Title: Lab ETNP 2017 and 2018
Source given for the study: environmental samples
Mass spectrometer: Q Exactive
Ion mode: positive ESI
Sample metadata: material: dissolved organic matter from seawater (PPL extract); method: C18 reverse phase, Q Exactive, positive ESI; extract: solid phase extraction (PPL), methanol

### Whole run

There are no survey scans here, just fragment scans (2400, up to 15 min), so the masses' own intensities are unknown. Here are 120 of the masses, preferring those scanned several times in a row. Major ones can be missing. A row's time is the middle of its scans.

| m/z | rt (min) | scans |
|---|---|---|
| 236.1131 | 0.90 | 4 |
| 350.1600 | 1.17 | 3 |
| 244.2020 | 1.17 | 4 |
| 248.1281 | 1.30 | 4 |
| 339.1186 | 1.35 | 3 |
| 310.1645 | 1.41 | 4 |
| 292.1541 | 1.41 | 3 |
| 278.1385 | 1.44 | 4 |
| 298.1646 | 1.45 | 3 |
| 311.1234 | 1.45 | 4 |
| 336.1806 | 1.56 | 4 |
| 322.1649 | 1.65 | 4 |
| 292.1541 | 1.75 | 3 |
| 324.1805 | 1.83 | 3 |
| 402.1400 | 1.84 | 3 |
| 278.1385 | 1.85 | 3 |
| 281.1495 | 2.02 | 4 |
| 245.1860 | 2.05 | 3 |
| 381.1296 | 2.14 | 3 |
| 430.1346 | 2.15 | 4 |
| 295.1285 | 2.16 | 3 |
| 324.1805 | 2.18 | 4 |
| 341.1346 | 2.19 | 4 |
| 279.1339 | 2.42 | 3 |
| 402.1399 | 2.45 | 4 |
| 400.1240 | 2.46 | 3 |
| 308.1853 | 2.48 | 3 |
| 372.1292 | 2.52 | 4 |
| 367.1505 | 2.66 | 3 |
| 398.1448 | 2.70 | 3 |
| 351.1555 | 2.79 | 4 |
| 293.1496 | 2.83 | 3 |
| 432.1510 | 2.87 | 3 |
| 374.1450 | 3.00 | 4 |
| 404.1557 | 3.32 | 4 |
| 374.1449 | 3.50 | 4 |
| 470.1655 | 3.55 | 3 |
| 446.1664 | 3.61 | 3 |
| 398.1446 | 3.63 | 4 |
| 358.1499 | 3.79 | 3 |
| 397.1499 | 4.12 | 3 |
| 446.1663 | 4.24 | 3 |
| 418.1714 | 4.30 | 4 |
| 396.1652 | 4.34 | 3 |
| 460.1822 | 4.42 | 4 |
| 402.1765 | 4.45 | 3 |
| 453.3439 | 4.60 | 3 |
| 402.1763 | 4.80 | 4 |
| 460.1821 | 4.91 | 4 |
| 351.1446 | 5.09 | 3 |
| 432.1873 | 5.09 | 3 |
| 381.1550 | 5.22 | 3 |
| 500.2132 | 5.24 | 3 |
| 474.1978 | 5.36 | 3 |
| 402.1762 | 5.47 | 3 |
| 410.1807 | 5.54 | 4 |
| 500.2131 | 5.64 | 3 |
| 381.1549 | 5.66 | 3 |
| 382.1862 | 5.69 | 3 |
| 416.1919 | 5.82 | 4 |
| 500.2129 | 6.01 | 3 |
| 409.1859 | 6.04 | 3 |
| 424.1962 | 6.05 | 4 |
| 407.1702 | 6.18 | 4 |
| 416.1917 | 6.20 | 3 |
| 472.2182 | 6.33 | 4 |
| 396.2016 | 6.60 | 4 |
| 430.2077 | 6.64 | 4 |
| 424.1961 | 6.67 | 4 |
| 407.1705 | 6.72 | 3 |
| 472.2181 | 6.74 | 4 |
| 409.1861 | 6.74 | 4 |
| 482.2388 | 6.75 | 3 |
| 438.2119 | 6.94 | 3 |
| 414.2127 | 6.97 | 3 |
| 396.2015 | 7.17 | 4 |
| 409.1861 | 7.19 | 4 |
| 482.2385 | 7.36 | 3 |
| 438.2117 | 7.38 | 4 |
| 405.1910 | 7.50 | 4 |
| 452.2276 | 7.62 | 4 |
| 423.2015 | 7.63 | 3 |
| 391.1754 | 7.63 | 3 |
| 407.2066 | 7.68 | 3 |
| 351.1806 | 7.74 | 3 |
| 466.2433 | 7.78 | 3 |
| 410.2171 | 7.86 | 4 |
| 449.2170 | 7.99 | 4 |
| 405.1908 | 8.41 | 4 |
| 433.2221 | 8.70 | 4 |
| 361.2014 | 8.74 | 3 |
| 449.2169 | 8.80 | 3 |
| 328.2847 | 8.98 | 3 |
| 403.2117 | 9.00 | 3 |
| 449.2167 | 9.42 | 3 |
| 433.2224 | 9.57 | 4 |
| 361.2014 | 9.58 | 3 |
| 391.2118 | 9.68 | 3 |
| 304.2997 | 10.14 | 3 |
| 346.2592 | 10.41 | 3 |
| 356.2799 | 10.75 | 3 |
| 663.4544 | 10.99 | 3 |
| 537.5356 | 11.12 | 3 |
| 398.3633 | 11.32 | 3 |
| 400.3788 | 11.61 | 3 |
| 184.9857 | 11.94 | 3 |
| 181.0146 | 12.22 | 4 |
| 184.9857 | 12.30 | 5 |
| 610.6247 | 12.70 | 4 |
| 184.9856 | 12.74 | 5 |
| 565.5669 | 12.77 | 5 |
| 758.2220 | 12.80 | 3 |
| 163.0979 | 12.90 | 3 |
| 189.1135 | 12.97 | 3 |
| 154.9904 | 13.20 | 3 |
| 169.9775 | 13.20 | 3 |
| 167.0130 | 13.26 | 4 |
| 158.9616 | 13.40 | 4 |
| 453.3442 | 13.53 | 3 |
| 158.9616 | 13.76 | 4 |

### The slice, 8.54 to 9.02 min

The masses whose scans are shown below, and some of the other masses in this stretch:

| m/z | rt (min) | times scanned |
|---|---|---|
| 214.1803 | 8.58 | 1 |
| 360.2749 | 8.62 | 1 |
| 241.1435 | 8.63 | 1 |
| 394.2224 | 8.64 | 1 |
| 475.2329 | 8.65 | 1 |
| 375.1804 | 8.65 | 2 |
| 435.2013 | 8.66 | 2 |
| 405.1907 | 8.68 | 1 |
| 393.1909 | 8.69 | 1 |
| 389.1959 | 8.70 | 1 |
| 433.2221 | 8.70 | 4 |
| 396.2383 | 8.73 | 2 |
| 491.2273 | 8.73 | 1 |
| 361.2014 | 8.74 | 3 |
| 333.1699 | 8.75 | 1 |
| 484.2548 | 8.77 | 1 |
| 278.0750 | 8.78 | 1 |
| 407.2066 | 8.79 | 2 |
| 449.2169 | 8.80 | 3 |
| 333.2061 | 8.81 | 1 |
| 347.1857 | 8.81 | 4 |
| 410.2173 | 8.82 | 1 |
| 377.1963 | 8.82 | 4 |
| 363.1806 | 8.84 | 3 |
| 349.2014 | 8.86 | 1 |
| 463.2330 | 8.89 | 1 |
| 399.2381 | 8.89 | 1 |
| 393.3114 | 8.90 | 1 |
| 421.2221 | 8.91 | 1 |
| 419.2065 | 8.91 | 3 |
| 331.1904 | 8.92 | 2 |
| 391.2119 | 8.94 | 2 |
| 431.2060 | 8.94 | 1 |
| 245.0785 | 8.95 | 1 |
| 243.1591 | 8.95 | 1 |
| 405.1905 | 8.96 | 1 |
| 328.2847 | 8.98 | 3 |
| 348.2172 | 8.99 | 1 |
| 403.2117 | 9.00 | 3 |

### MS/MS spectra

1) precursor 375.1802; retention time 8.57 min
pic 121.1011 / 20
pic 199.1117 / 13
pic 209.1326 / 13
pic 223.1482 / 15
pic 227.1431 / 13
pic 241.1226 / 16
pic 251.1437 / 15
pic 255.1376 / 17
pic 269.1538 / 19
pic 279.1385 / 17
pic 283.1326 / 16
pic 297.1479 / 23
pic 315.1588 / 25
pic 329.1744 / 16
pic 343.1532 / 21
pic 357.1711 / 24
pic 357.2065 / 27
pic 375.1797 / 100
The ion is C21H27O6+.
Fragment ions:
- 375.1797 C21H27O6+ precursor
- 343.1532 C20H23O5+
- 329.1744 C20H25O4+
- 315.1588 C19H23O4+
- 297.1479 C19H21O3+
- 283.1326 C18H19O3+
- 279.1385 C19H19O2+
- 269.1538 C18H21O2+
- 255.1376 C17H19O2+
- 251.1437 C18H19O+
- 241.1226 C16H17O2+
- 227.1431 C16H19O+
- 223.1482 C17H19+
- 209.1326 C16H17+
- 199.1117 C14H15O+
- 121.1011 C9H13+

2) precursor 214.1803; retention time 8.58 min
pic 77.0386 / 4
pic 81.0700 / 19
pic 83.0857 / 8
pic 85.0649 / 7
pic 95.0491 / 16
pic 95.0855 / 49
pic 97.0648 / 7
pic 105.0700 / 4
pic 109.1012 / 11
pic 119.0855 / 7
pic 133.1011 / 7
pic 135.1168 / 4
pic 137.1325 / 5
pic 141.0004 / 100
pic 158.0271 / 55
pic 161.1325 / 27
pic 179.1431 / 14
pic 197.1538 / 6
The ion is C12H24NO2+. Much of the strong signal is not assigned to this ion.

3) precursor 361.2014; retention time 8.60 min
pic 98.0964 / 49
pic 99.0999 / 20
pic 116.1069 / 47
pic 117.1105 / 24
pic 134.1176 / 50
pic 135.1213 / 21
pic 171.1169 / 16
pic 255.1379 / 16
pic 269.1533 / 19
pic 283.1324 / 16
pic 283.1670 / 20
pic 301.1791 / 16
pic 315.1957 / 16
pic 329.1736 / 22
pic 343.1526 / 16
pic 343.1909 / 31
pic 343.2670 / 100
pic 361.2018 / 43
The ion is C21H29O5+. A better scan would help confirm this.
Fragment ions:
- 361.2018 C21H29O5+ precursor
- 343.1909 C21H27O4+
- 329.1736 C20H25O4+
- 315.1957 C20H27O3+
- 301.1791 C19H25O3+
- 283.1324 C18H19O3+
- 269.1533 C18H21O2+
- 255.1379 C17H19O2+
- 171.1169 C13H15+

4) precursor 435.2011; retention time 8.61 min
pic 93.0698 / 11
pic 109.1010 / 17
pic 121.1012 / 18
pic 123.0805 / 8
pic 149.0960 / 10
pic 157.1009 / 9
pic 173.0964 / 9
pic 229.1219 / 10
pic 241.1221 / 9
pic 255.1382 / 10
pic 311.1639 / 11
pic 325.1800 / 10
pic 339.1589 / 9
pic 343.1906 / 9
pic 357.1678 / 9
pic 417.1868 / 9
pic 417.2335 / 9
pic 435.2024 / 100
Ion formula probably C23H31O8+.
Fragment ions:
- 435.2024 C23H31O8+ precursor
- 343.1906 C21H27O4+
- 339.1589 C21H23O4+
- 325.1800 C21H25O3+
- 311.1639 C20H23O3+
- 255.1382 C17H19O2+
- 241.1221 C16H17O2+
- 229.1219 C15H17O2+
- 173.0964 C12H13O+
- 157.1009 C12H13+
- 149.0960 C10H13O+
- 123.0805 C8H11O+
- 121.1012 C9H13+
- 109.1010 C8H13+
- 93.0698 C7H9+

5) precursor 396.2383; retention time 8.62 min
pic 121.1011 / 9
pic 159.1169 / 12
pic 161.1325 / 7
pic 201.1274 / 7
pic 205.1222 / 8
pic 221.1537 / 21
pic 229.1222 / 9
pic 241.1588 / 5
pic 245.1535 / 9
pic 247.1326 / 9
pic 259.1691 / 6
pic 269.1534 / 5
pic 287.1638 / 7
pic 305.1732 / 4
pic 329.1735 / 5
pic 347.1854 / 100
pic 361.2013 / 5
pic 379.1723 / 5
Likely formula C21H30O6 ([M+NH4]+, ion C21H34NO6+).
Fragment ions:
- 361.2013 C21H29O5+
- 347.1854 C20H27O5+
- 287.1638 C18H23O3+
- 269.1534 C18H21O2+
- 259.1691 C17H23O2+
- 247.1326 C15H19O3+
- 245.1535 C16H21O2+
- 221.1537 C14H21O2+
- 205.1222 C13H17O2+
- 201.1274 C14H17O+
- 161.1325 C12H17+
- 159.1169 C12H15+
- 121.1011 C9H13+

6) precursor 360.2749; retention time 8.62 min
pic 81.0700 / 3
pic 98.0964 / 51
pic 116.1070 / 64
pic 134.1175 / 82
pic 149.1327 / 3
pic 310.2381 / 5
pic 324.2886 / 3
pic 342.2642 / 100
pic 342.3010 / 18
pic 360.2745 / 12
Ion formula probably C19H38NO5+.
Fragment ions:
- 360.2745 C19H38NO5+ precursor
- 342.2642 C19H36NO4+
- 310.2381 C18H32NO3+
- 134.1175 C6H16NO2+
- 116.1070 C6H14NO+
- 98.0964 C6H12N+

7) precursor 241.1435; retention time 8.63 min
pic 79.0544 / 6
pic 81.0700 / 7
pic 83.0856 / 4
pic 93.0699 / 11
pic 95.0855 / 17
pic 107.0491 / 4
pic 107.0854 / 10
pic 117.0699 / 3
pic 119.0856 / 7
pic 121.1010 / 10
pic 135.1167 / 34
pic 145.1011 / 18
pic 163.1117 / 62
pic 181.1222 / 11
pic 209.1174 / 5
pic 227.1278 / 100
Likely formula C13H20O4 ([M+H]+, ion C13H21O4+).
Fragment ions:
- 227.1278 C12H19O4+
- 209.1174 C12H17O3+
- 181.1222 C11H17O2+
- 163.1117 C11H15O+
- 145.1011 C11H13+
- 135.1167 C10H15+
- 121.1010 C9H13+
- 119.0856 C9H11+
- 107.0854 C8H11+
- 107.0491 C7H7O+
- 95.0855 C7H11+
- 93.0699 C7H9+
- 81.0700 C6H9+
- 79.0544 C6H7+

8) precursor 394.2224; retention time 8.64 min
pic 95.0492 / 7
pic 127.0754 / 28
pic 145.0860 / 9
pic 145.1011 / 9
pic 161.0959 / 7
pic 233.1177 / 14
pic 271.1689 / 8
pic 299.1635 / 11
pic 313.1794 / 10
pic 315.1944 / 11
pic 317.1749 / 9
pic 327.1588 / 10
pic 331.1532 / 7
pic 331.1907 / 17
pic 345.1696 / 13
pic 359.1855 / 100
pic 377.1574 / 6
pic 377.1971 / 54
Likely formula C21H28O6 ([M+NH4]+, ion C21H32NO6+).
Fragment ions:
- 377.1971 C21H29O6+
- 359.1855 C21H27O5+
- 345.1696 C20H25O5+
- 331.1907 C20H27O4+
- 331.1532 C19H23O5+
- 327.1588 C20H23O4+
- 317.1749 C19H25O4+
- 315.1944 C20H27O3+
- 313.1794 C20H25O3+
- 299.1635 C19H23O3+
- 271.1689 C18H23O2+
- 233.1177 C14H17O3+
- 161.0959 C11H13O+
- 145.1011 C11H13+
- 145.0860 C7H13O3+
- 127.0754 C7H11O2+
- 95.0492 C6H7O+

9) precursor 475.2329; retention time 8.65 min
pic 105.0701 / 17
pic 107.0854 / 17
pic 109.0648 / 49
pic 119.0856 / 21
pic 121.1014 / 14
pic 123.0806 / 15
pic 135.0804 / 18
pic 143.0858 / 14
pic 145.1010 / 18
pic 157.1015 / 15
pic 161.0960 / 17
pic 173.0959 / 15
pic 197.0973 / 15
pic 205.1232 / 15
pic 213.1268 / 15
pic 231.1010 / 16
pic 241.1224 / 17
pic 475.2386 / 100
Small ions: 157.1015 C12H13+, 145.1010 C11H13+, 143.0858 C11H11+, 135.0804 C9H11O+, 123.0806 C8H11O+, 121.1014 C9H13+, 119.0856 C9H11+, 109.0648 C7H9O+, 107.0854 C8H11+, 105.0701 C8H9+.

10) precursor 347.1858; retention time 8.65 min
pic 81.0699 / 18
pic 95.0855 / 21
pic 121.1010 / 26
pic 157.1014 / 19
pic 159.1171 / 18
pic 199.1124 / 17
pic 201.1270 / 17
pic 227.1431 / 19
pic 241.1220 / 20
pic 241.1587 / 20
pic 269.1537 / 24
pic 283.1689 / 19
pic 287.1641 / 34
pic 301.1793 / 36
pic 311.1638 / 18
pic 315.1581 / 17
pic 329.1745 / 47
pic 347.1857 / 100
The ion is C20H27O5+.
Fragment ions:
- 347.1857 C20H27O5+ precursor
- 329.1745 C20H25O4+
- 315.1581 C19H23O4+
- 311.1638 C20H23O3+
- 301.1793 C19H25O3+
- 287.1641 C18H23O3+
- 283.1689 C19H23O2+
- 269.1537 C18H21O2+
- 241.1587 C17H21O+
- 241.1220 C16H17O2+
- 227.1431 C16H19O+
- 201.1270 C14H17O+
- 199.1124 C14H15O+
- 159.1171 C12H15+
- 157.1014 C12H13+
- 121.1010 C9H13+
- 95.0855 C7H11+
- 81.0699 C6H9+

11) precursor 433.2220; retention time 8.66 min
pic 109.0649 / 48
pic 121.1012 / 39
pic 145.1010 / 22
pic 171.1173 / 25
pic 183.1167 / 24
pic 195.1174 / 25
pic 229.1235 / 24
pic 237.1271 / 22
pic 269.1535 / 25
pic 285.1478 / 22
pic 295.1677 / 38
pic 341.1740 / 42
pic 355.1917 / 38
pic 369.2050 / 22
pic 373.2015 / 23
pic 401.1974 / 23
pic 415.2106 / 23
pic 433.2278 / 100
The ion is C24H33O7+.
Fragment ions:
- 415.2106 C24H31O6+
- 401.1974 C23H29O6+
- 373.2015 C22H29O5+
- 369.2050 C23H29O4+
- 355.1917 C22H27O4+
- 341.1740 C21H25O4+
- 285.1478 C18H21O3+
- 269.1535 C18H21O2+
- 237.1271 C17H17O+
- 195.1174 C15H15+
- 183.1167 C14H15+
- 171.1173 C13H15+
- 145.1010 C11H13+
- 121.1012 C9H13+
- 109.0649 C7H9O+

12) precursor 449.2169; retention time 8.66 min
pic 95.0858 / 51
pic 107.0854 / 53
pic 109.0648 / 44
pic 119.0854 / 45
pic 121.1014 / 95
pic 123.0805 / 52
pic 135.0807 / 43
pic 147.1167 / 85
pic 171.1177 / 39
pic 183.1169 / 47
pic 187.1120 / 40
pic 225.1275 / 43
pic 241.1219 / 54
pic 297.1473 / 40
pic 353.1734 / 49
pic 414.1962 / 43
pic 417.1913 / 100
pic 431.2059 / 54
Likely formula C24H32O8 ([M+H]+, ion C24H33O8+).
Fragment ions:
- 431.2059 C24H31O7+
- 417.1913 C23H29O7+
- 241.1219 C16H17O2+
- 225.1275 C16H17O+
- 187.1120 C13H15O+
- 183.1169 C14H15+
- 171.1177 C13H15+
- 147.1167 C11H15+
- 135.0807 C9H11O+
- 123.0805 C8H11O+
- 121.1014 C9H13+
- 119.0854 C9H11+
- 109.0648 C7H9O+
- 107.0854 C8H11+
- 95.0858 C7H11+

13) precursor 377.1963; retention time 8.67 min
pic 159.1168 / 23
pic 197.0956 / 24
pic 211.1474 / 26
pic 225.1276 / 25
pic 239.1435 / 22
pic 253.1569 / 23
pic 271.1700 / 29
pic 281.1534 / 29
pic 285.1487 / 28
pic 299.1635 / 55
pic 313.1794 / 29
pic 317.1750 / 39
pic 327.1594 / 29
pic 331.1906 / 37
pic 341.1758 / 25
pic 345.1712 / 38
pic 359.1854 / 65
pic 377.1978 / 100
The ion is C21H29O6+.
Fragment ions:
- 377.1978 C21H29O6+ precursor
- 359.1854 C21H27O5+
- 341.1758 C21H25O4+
- 331.1906 C20H27O4+
- 327.1594 C20H23O4+
- 317.1750 C19H25O4+
- 313.1794 C20H25O3+
- 299.1635 C19H23O3+
- 285.1487 C18H21O3+
- 281.1534 C19H21O2+
- 271.1700 C18H23O2+
- 239.1435 C17H19O+
- 225.1276 C16H17O+
- 211.1474 C16H19+
- 197.0956 C14H13O+
- 159.1168 C12H15+

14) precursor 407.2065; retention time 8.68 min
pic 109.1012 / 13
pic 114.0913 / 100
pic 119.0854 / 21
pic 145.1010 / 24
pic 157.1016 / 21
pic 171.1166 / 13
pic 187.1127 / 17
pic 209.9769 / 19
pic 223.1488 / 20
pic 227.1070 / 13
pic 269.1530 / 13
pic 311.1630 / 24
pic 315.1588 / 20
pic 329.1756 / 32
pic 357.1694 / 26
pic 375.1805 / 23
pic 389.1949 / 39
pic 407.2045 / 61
Likely formula C22H30O7 ([M+H]+, ion C22H31O7+).
Fragment ions:
- 407.2045 C22H31O7+ precursor
- 389.1949 C22H29O6+
- 375.1805 C21H27O6+
- 357.1694 C21H25O5+
- 329.1756 C20H25O4+
- 315.1588 C19H23O4+
- 269.1530 C18H21O2+
- 227.1070 C15H15O2+
- 223.1488 C17H19+
- 187.1127 C13H15O+
- 171.1166 C13H15+
- 157.1016 C12H13+
- 145.1010 C11H13+
- 119.0854 C9H11+
- 109.1012 C8H13+

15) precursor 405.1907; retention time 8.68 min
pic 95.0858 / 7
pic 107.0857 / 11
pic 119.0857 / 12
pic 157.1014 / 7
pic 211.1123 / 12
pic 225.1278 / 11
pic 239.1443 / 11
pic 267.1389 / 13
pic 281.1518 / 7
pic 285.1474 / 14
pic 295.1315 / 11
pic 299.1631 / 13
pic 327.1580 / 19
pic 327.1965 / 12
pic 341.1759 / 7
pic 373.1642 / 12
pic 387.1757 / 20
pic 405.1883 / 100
Mass differences fit CH4O to 373.1642, C6H12O6 to 225.1278. Small ions: 157.1014 C12H13+, 119.0857 C9H11+, 107.0857 C8H11+, 95.0858 C7H11+.

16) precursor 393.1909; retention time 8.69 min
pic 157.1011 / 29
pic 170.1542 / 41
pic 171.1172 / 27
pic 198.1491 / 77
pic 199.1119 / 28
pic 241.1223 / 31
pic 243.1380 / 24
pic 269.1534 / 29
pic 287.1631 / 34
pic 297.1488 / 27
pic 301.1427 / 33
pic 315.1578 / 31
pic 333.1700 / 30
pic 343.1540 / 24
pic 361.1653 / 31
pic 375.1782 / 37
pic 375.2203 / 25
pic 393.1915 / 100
Ion formula probably C21H29O7+.
Fragment ions:
- 393.1915 C21H29O7+ precursor
- 361.1653 C20H25O6+
- 343.1540 C20H23O5+
- 333.1700 C19H25O5+
- 301.1427 C18H21O4+
- 297.1488 C19H21O3+
- 269.1534 C18H21O2+
- 243.1380 C16H19O2+
- 241.1223 C16H17O2+
- 199.1119 C14H15O+
- 171.1172 C13H15+
- 157.1011 C12H13+

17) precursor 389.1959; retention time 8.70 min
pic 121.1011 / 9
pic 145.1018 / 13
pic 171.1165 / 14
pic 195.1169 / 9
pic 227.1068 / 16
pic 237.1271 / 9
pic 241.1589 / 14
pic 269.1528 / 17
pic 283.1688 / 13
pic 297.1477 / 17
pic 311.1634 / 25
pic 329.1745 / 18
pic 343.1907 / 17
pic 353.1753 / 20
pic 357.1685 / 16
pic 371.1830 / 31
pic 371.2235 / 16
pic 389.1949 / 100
The ion is C22H29O6+.
Fragment ions:
- 389.1949 C22H29O6+ precursor
- 357.1685 C21H25O5+
- 353.1753 C22H25O4+
- 343.1907 C21H27O4+
- 329.1745 C20H25O4+
- 311.1634 C20H23O3+
- 297.1477 C19H21O3+
- 283.1688 C19H23O2+
- 269.1528 C18H21O2+
- 241.1589 C17H21O+
- 237.1271 C17H17O+
- 227.1068 C15H15O2+
- 195.1169 C15H15+
- 171.1165 C13H15+
- 145.1018 C11H13+
- 121.1011 C9H13+

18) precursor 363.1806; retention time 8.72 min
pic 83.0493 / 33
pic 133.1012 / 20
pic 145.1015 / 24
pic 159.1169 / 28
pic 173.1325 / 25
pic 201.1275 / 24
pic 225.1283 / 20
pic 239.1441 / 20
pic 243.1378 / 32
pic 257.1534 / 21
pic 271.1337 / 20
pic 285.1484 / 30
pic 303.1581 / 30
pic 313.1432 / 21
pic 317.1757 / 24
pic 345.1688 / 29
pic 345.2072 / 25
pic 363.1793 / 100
Likely formula C20H26O6 ([M+H]+, ion C20H27O6+).
Fragment ions:
- 363.1793 C20H27O6+ precursor
- 345.1688 C20H25O5+
- 317.1757 C19H25O4+
- 313.1432 C19H21O4+
- 303.1581 C18H23O4+
- 285.1484 C18H21O3+
- 271.1337 C17H19O3+
- 257.1534 C17H21O2+
- 243.1378 C16H19O2+
- 225.1283 C16H17O+
- 201.1275 C14H17O+
- 173.1325 C13H17+
- 159.1169 C12H15+
- 145.1015 C11H13+
- 133.1012 C10H13+
- 83.0493 C5H7O+

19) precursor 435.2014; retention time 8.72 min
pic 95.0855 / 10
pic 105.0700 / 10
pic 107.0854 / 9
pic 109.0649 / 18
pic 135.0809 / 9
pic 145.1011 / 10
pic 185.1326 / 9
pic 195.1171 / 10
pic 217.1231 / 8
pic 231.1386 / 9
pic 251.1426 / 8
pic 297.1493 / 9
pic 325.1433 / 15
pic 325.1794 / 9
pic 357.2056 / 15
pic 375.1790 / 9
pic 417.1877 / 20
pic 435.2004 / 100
Ion formula probably C23H31O8+.
Fragment ions:
- 435.2004 C23H31O8+ precursor
- 375.1790 C21H27O6+
- 357.2056 C22H29O4+
- 325.1794 C21H25O3+
- 325.1433 C20H21O4+
- 297.1493 C19H21O3+
- 251.1426 C18H19O+
- 231.1386 C15H19O2+
- 217.1231 C14H17O2+
- 195.1171 C15H15+
- 185.1326 C14H17+
- 145.1011 C11H13+
- 135.0809 C9H11O+
- 109.0649 C7H9O+
- 107.0854 C8H11+
- 105.0700 C8H9+
- 95.0855 C7H11+

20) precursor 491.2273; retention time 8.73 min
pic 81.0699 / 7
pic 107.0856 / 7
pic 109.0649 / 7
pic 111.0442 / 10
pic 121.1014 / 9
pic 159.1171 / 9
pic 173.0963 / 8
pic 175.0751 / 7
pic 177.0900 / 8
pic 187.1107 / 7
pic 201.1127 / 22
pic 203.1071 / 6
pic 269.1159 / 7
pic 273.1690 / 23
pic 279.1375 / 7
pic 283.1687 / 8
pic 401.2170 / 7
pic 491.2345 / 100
Small ions: 159.1171 C12H15+, 121.1014 C9H13+, 111.0442 C6H7O2+, 109.0649 C7H9O+, 107.0856 C8H11+, 81.0699 C6H9+.

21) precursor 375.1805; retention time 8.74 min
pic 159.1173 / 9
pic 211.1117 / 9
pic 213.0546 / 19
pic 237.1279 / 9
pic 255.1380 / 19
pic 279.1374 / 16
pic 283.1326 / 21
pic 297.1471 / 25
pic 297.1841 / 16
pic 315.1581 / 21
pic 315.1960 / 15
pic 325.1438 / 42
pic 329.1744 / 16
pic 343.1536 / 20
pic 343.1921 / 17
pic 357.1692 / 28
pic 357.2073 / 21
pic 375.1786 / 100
The ion is C21H27O6+.
Fragment ions:
- 375.1786 C21H27O6+ precursor
- 357.1692 C21H25O5+
- 343.1536 C20H23O5+
- 329.1744 C20H25O4+
- 325.1438 C20H21O4+
- 315.1581 C19H23O4+
- 297.1841 C20H25O2+
- 283.1326 C18H19O3+
- 279.1374 C19H19O2+
- 255.1380 C17H19O2+
- 237.1279 C17H17O+
- 213.0546 C13H9O3+
- 211.1117 C15H15O+
- 159.1173 C12H15+

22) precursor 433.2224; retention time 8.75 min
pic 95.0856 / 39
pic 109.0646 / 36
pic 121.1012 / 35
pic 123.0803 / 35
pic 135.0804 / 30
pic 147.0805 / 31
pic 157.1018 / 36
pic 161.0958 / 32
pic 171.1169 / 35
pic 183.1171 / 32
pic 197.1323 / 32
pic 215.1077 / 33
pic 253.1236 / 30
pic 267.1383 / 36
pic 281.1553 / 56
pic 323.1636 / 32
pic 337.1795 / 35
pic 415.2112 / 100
Likely formula C24H32O7 ([M+H]+, ion C24H33O7+).
Fragment ions:
- 415.2112 C24H31O6+
- 337.1795 C22H25O3+
- 323.1636 C21H23O3+
- 267.1383 C18H19O2+
- 197.1323 C15H17+
- 183.1171 C14H15+
- 171.1169 C13H15+
- 161.0958 C11H13O+
- 157.1018 C12H13+
- 147.0805 C10H11O+
- 135.0804 C9H11O+
- 123.0803 C8H11O+
- 121.1012 C9H13+
- 109.0646 C7H9O+
- 95.0856 C7H11+

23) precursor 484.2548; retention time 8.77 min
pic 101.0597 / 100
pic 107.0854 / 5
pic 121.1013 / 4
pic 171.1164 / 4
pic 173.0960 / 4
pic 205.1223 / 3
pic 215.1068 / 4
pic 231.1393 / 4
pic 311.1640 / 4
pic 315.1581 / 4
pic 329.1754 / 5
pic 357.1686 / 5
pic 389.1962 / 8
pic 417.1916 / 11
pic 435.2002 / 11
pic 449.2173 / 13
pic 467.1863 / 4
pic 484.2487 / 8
Ion formula probably C24H38NO9+. Another ion of the same compound would help confirm this.
Fragment ions:
- 484.2487 C24H38NO9+ precursor
- 449.2173 C24H33O8+
- 435.2002 C23H31O8+
- 417.1916 C23H29O7+
- 389.1962 C22H29O6+
- 357.1686 C21H25O5+
- 173.0960 C12H13O+
- 171.1164 C13H15+
- 107.0854 C8H11+
- 101.0597 C5H9O2+

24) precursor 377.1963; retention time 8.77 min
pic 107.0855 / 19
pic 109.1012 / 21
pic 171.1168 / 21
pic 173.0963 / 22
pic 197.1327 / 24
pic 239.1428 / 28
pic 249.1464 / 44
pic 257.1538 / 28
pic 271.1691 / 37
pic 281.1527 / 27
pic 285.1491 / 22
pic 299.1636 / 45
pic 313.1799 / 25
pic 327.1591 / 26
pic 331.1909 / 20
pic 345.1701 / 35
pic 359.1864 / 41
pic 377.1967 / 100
Likely formula C21H28O6 ([M+H]+, ion C21H29O6+).
Fragment ions:
- 377.1967 C21H29O6+ precursor
- 359.1864 C21H27O5+
- 345.1701 C20H25O5+
- 331.1909 C20H27O4+
- 327.1591 C20H23O4+
- 313.1799 C20H25O3+
- 299.1636 C19H23O3+
- 285.1491 C18H21O3+
- 281.1527 C19H21O2+
- 271.1691 C18H23O2+
- 257.1538 C17H21O2+
- 239.1428 C17H19O+
- 197.1327 C15H17+
- 173.0963 C12H13O+
- 171.1168 C13H15+
- 109.1012 C8H13+
- 107.0855 C8H11+

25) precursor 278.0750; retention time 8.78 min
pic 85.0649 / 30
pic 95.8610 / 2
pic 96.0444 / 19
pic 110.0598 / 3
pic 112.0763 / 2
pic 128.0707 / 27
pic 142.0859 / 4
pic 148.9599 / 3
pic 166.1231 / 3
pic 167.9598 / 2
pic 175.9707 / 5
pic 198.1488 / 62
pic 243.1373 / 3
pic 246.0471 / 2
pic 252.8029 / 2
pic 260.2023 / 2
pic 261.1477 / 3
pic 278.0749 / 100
Ion formula probably C11H21BrNO2+.
Fragment ions:
- 278.0749 C11H21BrNO2+ precursor
- 198.1488 C11H20NO2+
- 175.9707 C5H7BrNO+
- 166.1231 C10H16NO+
- 148.9599 C4H6BrO+
- 142.0859 C7H12NO2+
- 128.0707 C6H10NO2+
- 110.0598 C6H8NO+
- 96.0444 C5H6NO+
- 85.0649 C5H9O+

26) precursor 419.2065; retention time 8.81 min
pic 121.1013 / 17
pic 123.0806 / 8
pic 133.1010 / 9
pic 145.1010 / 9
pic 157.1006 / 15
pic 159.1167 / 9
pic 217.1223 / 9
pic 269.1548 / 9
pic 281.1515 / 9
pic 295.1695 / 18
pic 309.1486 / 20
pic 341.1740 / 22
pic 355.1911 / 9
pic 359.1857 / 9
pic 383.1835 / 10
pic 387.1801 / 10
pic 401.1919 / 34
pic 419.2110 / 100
Mass differences fit CH4O to 387.1801, C2H4O2 to 359.1857, CH2O2 + H2O to 355.1911. Small ions: 159.1167 C12H15+, 145.1010 C11H13+, 133.1010 C10H13+, 123.0806 C8H11O+, 121.1013 C9H13+.

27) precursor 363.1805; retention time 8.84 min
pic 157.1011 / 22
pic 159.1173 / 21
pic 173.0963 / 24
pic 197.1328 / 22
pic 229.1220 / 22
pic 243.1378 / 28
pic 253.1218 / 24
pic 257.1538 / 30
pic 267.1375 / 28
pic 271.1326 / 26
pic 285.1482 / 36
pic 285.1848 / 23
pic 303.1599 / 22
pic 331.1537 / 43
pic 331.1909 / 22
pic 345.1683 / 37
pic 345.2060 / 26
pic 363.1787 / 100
Likely formula C20H26O6 ([M+H]+, ion C20H27O6+).
Fragment ions:
- 363.1787 C20H27O6+ precursor
- 331.1537 C19H23O5+
- 303.1599 C18H23O4+
- 285.1848 C19H25O2+
- 285.1482 C18H21O3+
- 271.1326 C17H19O3+
- 267.1375 C18H19O2+
- 257.1538 C17H21O2+
- 253.1218 C17H17O2+
- 243.1378 C16H19O2+
- 229.1220 C15H17O2+
- 197.1328 C15H17+
- 173.0963 C12H13O+
- 159.1173 C12H15+
- 157.1011 C12H13+

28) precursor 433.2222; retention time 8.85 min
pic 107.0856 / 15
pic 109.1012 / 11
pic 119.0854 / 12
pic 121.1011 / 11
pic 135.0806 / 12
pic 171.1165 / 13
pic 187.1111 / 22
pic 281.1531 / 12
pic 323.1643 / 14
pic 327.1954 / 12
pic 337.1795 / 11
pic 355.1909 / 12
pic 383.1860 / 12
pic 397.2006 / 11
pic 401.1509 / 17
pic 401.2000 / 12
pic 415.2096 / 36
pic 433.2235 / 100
Likely formula C24H32O7 ([M+H]+, ion C24H33O7+).
Fragment ions:
- 433.2235 C24H33O7+ precursor
- 397.2006 C24H29O5+
- 383.1860 C23H27O5+
- 355.1909 C22H27O4+
- 337.1795 C22H25O3+
- 327.1954 C21H27O3+
- 323.1643 C21H23O3+
- 281.1531 C19H21O2+
- 187.1111 C13H15O+
- 171.1165 C13H15+
- 135.0806 C9H11O+
- 121.1011 C9H13+
- 119.0854 C9H11+
- 109.1012 C8H13+
- 107.0856 C8H11+
Structure candidates for C24H32O7 [M+H]+, most likely first:
- Chrolactomycin, C=C1C(=O)C2(OC)C(=O)OC34CC(C)C(C(=O)O)=CC3CCCC(C)CC(C)C1OC24, p=0.08
- Eplerenone hydroxy acid, COC(=O)C1CC2=CC(=O)CCC2(C)C23OC2CC2(C)C(CCC2(O)CCC(=O)O)C13, p=0.08
- Atranone T, CC1=CCC2=C(C(C)C)C(O)C(=O)OC2(C)CCC(C)=C2OC(=O)C3C2C1OC3(C)O, p=0.04
- not listed, p=0.80

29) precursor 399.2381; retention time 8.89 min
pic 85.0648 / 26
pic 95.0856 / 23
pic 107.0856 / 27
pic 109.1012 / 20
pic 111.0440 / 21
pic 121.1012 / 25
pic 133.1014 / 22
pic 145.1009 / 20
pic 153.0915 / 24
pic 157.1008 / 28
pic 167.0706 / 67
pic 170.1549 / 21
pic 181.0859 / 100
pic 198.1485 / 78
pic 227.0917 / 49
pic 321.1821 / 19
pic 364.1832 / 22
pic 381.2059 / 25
Ion formula probably C21H35O7+.
Fragment ions:
- 227.0917 C11H15O5+
- 181.0859 C10H13O3+
- 167.0706 C9H11O3+
- 157.1008 C12H13+
- 153.0915 C9H13O2+
- 145.1009 C11H13+
- 133.1014 C10H13+
- 121.1012 C9H13+
- 111.0440 C6H7O2+
- 109.1012 C8H13+
- 107.0856 C8H11+
- 95.0856 C7H11+
- 85.0648 C5H9O+

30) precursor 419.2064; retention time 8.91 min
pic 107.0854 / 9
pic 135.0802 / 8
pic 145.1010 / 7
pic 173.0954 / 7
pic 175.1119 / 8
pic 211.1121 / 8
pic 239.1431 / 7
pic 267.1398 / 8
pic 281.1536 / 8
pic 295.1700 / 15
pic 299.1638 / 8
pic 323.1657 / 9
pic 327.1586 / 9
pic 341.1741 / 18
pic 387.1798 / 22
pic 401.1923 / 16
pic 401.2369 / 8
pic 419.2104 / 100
Mass differences fit CH4O to 387.1798, C6H12O6 to 239.1431. Small ions: 145.1010 C11H13+, 135.0802 C9H11O+, 107.0854 C8H11+.

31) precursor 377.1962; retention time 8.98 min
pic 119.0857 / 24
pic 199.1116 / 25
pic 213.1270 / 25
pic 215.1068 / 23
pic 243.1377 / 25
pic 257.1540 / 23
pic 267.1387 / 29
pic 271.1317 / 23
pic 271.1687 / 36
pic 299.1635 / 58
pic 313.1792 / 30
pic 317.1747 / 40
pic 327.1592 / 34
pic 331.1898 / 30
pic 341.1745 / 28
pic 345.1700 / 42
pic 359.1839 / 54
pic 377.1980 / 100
Likely formula C21H28O6 ([M+H]+, ion C21H29O6+). A better scan would help confirm this.
Fragment ions:
- 377.1980 C21H29O6+ precursor
- 345.1700 C20H25O5+
- 341.1745 C21H25O4+
- 331.1898 C20H27O4+
- 327.1592 C20H23O4+
- 317.1747 C19H25O4+
- 313.1792 C20H25O3+
- 299.1635 C19H23O3+
- 271.1687 C18H23O2+
- 267.1387 C18H19O2+
- 257.1540 C17H21O2+
- 243.1377 C16H19O2+
- 215.1068 C14H15O2+
- 213.1270 C15H17O+
- 199.1116 C14H15O+
- 119.0857 C9H11+

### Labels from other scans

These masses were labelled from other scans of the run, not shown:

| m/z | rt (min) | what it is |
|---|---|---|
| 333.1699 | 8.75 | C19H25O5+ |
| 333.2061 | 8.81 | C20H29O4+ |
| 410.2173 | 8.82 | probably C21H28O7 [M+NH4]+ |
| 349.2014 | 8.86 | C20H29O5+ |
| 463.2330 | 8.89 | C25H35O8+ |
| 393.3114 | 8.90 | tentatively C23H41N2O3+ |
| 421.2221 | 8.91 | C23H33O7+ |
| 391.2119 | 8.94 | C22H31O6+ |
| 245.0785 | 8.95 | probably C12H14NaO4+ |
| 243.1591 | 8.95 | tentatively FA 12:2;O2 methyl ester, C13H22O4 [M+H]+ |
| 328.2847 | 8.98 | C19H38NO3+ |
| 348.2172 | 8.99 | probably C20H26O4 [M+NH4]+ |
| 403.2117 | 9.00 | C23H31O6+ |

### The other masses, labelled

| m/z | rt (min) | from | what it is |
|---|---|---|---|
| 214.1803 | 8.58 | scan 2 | probably C12H24NO2+ (the spectrum may be mixed) |
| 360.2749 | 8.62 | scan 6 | tentatively C19H38NO5+ |
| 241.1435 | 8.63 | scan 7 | probably C13H20O4 [M+H]+ |
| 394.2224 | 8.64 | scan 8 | probably C21H28O6 [M+NH4]+ |
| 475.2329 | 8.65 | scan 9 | unknown |
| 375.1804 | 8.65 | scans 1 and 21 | C21H27O6+ |
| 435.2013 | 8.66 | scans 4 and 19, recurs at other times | tentatively C23H31O8+ (perhaps background, or a peak's tail) |
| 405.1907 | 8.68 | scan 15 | unknown |
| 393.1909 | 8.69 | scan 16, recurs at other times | tentatively C21H29O7+ (perhaps background, or a peak's tail) |
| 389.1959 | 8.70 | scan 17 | C22H29O6+ |
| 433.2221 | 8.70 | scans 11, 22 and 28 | probably C24H32O7 [M+H]+ |
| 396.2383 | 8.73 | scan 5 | probably C21H30O6 [M+NH4]+ |
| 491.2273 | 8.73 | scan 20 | unknown |
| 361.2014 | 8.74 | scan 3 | probably C21H29O5+ |
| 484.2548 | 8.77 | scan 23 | tentatively C24H38NO9+ |
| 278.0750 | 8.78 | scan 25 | tentatively C11H21BrNO2+ |
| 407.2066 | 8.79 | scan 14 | probably C22H30O7 [M+H]+ |
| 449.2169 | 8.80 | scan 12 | probably C24H32O8 [M+H]+ |
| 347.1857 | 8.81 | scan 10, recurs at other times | C20H27O5+ (perhaps background, or a peak's tail) |
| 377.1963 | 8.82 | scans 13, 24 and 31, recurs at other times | probably C21H28O6 [M+H]+ (perhaps background, or a peak's tail) |
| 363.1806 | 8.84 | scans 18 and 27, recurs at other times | probably C20H26O6 [M+H]+ (perhaps background, or a peak's tail) |
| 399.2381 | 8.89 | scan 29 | tentatively C21H35O7+ |
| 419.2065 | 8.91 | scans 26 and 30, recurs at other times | unknown (perhaps background, or a peak's tail) |
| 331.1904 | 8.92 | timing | probably [M+H]+ of the molecule that gives 348.2172 (C20H26O4) |
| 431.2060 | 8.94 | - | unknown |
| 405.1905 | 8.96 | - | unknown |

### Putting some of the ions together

- At 8.99 min, 2 masses probably come from one molecule, C20H26O4: 348.2172 [M+NH4]+ and 331.1904 [M+H]+.